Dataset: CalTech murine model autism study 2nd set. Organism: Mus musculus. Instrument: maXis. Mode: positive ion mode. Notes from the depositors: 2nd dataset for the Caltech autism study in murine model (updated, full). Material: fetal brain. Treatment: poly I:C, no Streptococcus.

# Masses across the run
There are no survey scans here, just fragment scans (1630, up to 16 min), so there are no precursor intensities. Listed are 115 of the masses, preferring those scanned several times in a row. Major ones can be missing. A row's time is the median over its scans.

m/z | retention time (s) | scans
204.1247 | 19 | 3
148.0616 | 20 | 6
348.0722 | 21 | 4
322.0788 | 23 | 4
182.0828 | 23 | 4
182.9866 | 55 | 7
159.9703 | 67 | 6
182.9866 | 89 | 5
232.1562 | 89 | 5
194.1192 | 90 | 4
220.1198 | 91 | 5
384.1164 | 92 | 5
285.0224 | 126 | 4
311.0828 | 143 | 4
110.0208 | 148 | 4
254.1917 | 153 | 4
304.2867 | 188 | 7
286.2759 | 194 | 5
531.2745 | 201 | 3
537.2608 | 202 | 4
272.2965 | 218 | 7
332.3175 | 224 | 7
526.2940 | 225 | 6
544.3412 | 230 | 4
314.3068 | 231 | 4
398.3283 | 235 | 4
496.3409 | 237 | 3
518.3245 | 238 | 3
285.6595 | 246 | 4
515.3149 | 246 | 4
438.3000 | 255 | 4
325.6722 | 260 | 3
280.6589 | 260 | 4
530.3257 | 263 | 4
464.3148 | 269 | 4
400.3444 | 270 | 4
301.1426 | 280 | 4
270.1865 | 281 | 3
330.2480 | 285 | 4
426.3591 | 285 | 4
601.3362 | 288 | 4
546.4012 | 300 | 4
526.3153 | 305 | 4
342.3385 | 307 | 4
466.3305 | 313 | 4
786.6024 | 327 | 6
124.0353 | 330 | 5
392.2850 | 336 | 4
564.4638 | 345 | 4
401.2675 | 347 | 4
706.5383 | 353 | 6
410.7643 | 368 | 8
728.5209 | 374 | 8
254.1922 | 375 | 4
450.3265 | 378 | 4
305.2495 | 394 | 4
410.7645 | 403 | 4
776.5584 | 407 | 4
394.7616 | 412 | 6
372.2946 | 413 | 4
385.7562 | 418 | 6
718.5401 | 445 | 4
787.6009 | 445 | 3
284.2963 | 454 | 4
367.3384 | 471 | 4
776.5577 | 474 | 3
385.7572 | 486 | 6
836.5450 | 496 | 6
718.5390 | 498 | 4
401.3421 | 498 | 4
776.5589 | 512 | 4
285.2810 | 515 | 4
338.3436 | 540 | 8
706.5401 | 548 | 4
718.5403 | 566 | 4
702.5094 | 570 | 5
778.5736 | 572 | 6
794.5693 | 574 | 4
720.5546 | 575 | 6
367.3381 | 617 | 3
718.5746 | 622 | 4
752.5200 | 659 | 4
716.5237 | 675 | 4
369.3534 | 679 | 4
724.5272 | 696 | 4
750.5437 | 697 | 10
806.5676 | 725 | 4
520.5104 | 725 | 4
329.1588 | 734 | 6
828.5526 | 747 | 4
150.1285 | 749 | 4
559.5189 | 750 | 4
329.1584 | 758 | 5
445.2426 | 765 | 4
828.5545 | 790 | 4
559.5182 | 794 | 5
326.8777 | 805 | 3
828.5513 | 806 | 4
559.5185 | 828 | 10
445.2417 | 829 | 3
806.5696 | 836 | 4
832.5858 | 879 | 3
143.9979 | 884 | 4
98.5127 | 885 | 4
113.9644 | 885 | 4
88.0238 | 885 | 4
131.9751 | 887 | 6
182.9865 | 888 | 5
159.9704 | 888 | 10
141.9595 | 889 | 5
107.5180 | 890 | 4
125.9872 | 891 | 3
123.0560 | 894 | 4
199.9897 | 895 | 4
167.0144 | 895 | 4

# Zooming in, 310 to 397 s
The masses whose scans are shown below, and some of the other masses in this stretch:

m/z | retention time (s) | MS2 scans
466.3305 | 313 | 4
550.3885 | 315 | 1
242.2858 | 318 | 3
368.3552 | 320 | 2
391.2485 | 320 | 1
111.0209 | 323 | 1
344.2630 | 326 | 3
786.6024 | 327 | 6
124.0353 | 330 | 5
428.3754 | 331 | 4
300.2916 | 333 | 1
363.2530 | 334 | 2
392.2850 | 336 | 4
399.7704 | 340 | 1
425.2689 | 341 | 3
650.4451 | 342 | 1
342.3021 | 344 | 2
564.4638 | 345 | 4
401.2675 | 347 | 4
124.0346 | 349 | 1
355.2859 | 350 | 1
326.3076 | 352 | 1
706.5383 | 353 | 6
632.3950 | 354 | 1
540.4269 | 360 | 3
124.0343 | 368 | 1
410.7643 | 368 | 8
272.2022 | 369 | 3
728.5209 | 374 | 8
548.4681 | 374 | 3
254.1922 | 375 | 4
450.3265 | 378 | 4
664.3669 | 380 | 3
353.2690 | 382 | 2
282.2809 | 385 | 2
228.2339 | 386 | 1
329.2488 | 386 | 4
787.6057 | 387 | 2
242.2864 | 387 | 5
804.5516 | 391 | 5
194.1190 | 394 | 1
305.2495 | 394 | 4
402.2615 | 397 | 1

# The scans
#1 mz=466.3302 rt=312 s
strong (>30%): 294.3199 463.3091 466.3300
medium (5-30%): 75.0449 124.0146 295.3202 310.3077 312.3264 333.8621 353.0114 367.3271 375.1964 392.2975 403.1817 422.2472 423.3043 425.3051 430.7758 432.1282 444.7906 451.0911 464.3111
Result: Ion formula C23H49NO6P+; adduct and structure open.

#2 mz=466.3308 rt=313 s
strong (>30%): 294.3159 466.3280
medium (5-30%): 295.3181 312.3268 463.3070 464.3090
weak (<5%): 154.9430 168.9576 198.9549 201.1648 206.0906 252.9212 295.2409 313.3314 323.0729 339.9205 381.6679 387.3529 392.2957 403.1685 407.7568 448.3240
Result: Probably LPE O-18:1, C23H48NO6P, as [M+H]+.
Peaks: 201.1648 = C15H21+ | 294.3159 = C20H40N+ | 295.2409 = C15H36O3P+ | 312.3268 = C20H42NO+ | 392.2957 = C20H43NO4P+ (loss of C3H6O2) | 466.3280 = precursor

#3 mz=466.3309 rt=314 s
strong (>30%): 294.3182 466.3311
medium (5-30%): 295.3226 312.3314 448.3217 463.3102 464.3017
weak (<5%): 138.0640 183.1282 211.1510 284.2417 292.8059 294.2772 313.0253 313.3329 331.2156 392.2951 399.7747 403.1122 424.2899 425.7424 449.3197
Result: A weak lead: LPE O-18:1, C23H48NO6P, [M+H]+. A better scan would help confirm this.
Peaks: 294.3182 = C20H40N+ | 392.2951 = C20H43NO4P+ (loss of C3H6O2) | 448.3217 = C23H47NO5P+ (loss of H2O) | 466.3311 = precursor

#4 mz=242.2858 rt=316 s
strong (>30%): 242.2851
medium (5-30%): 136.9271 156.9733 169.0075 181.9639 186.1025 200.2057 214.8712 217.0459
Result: Ion formula probably C16H36N+.

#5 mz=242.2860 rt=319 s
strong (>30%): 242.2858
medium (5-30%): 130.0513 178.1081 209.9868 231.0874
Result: Ion formula probably C16H36N+.

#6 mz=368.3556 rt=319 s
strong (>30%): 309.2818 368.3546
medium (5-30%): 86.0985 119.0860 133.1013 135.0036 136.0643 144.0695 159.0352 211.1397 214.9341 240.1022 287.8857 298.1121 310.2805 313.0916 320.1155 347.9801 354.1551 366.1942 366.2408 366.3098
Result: Ion formula probably C23H46NO2+. A better scan would help confirm this.
Peaks: 119.0860 = C9H11+ | 133.1013 = C10H13+ | 309.2818 = C20H37O2+ (loss of C3H9N) | 368.3546 = precursor

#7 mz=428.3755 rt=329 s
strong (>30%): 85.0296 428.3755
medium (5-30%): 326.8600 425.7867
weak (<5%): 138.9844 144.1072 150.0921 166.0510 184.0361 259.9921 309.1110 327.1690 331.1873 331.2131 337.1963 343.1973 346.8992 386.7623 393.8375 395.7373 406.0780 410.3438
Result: Ion formula probably C25H50NO4+.

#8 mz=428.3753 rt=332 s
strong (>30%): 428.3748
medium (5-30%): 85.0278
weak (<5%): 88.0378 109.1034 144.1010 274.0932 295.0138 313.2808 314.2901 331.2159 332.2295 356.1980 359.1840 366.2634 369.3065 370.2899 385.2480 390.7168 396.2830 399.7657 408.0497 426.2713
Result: Ion formula probably C25H50NO4+.
Peaks: 85.0278 = C4H5O2+ | 428.3748 = precursor

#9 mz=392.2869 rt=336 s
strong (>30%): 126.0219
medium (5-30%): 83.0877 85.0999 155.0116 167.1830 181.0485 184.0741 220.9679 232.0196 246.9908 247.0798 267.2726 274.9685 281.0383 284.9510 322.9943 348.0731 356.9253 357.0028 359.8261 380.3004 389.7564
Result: [M+H]+ of C20H41NO4S; probably Tau-C18:0, CCCCCCCCCCCCCCCCCC(=O)NCCS(=O)(=O)O or a near isomer. A better scan would help confirm this.
Peaks: 126.0219 = C2H8NO3S+

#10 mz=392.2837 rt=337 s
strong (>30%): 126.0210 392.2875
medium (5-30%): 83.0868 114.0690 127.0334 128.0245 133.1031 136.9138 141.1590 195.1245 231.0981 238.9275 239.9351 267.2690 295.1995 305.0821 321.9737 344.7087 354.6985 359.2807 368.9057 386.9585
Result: Ion formula C20H42NO4S+; adduct and structure open. A better scan would help confirm this.

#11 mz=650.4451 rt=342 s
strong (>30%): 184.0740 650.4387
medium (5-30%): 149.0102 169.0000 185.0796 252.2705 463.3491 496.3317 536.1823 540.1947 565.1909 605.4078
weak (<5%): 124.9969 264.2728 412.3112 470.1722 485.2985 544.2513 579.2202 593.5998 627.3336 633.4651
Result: A weak lead: PC 25:1;O, C33H64NO9P, [M+H]+. A better scan would help confirm this.
Peaks: 184.0740 = C5H15NO4P+ | 252.2705 = C17H34N+ | 650.4387 = precursor

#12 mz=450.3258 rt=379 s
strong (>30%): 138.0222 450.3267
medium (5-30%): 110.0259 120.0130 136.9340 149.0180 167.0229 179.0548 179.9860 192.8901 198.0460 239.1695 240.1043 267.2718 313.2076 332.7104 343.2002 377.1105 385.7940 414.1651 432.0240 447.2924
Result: Ion formula probably C23H48NO5S+.
Peaks: 138.0222 = C3H8NO3S+ | 450.3267 = precursor

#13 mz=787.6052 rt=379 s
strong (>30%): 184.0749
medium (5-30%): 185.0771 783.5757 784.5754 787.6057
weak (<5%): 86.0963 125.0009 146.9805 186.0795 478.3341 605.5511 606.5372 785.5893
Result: Ion formula C44H85NO8P+; adduct and structure open. The selected precursor is its M+1 isotope peak.

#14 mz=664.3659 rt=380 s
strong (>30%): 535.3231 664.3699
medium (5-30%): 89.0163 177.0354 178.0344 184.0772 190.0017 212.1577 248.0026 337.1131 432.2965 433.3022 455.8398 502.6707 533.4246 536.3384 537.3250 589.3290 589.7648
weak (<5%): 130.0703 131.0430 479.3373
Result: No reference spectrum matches. Formula: undetermined. Neutral losses: C5H7NO3 to 535.3231.

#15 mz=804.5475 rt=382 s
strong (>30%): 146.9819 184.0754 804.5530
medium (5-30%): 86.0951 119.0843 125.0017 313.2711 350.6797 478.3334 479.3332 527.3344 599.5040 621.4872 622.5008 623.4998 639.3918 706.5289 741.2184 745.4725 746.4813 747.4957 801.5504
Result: Ion formula probably C44H80NNaO8P+. A better scan would help confirm this.
Peaks: 146.9819 = C2H5NaO4P+ | 184.0754 = C12H10NO+ | 746.4813 = C40H70NNaO8P+ (loss of C4H10) | 747.4957 = C41H73NaO8P+ (loss of C3H7N) | 804.5530 = precursor

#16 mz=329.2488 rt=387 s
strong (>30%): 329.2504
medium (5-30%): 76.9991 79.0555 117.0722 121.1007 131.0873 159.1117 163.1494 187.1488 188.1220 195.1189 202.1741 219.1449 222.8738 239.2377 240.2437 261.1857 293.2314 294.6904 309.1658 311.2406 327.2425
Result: Ion formula C22H33O2+; adduct and structure open.

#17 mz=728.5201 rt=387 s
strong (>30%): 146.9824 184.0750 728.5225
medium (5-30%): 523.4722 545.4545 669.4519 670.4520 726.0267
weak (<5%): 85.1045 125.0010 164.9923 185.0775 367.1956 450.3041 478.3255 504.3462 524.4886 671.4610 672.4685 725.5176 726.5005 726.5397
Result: Ion formula probably C38H76NNaO8P+.
Peaks: 146.9824 = C2H5NaO4P+ | 669.4519 = C35H67NaO8P+ (loss of C3H9N) | 728.5225 = precursor

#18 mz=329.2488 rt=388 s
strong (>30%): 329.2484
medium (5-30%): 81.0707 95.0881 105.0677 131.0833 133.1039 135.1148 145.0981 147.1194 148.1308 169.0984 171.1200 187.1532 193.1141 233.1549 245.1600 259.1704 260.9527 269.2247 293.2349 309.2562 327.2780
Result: Ion formula C22H33O2+; adduct and structure open.

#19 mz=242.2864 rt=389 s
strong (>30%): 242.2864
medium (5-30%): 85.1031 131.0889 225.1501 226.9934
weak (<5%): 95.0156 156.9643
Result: Ion formula probably C16H36N+. A better scan would help confirm this.

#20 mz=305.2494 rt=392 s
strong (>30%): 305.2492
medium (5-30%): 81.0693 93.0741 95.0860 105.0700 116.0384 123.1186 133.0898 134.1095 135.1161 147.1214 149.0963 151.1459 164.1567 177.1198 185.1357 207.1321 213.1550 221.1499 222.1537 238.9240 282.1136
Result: Ion formula C20H33O2+; adduct and structure open.

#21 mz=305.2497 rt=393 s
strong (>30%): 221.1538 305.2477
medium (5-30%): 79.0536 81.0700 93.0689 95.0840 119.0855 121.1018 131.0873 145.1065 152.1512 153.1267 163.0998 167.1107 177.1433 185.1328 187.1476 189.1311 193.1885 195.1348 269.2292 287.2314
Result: Ion formula probably C20H33O2+.

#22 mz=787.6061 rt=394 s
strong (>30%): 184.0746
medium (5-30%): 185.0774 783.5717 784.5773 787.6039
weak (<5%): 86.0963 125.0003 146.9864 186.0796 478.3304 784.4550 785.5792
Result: Ion formula probably C44H85NO8P+. Class: Glycerophospholipids. The selected precursor is its M+1 isotope peak.

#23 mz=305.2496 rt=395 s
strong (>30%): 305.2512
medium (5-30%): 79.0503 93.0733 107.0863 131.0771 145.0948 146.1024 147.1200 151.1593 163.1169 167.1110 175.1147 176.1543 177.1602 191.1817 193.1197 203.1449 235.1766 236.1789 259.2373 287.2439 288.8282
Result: Ion formula probably C20H33O2+.

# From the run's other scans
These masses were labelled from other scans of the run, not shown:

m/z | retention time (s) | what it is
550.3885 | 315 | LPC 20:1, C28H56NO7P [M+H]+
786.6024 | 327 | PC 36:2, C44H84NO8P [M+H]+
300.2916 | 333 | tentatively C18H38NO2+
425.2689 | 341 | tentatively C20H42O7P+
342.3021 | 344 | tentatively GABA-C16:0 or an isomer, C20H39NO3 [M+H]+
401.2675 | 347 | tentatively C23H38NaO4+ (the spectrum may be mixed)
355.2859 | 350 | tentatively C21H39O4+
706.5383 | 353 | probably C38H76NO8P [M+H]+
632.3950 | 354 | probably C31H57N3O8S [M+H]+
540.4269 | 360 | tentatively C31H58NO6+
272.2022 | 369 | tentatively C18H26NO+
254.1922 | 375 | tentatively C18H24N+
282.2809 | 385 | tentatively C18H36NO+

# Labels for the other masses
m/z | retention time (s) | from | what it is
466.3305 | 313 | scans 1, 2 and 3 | likely LPE O-18:1, C23H48NO6P [M+H]+
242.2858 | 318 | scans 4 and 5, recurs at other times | tentatively C16H36N+ (perhaps background, or a peak's tail)
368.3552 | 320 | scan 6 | tentatively C23H46NO2+
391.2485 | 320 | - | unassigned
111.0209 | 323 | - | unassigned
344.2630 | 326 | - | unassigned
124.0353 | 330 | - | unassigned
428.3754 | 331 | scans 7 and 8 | tentatively C25H50NO4+
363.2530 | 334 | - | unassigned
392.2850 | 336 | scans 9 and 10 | likely Tau-C18:0 or an isomer, C20H41NO4S [M+H]+
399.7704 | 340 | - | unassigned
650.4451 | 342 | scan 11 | tentatively PC 25:1;O, C33H64NO9P [M+H]+
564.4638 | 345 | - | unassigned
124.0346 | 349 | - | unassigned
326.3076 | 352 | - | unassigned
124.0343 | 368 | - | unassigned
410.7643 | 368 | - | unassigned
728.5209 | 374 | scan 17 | tentatively C38H76NNaO8P+
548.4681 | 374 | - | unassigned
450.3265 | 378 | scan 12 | tentatively C23H48NO5S+
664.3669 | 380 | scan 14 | unassigned
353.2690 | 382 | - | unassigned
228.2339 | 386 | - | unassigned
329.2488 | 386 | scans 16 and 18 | probably C22H33O2+
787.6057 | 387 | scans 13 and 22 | perhaps an isotope peak of C44H85NO8P+
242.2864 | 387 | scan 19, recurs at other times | tentatively C16H36N+ (perhaps background, or a peak's tail)
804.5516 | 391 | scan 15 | tentatively C44H80NNaO8P+
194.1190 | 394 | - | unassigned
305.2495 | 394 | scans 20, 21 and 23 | probably C20H33O2+
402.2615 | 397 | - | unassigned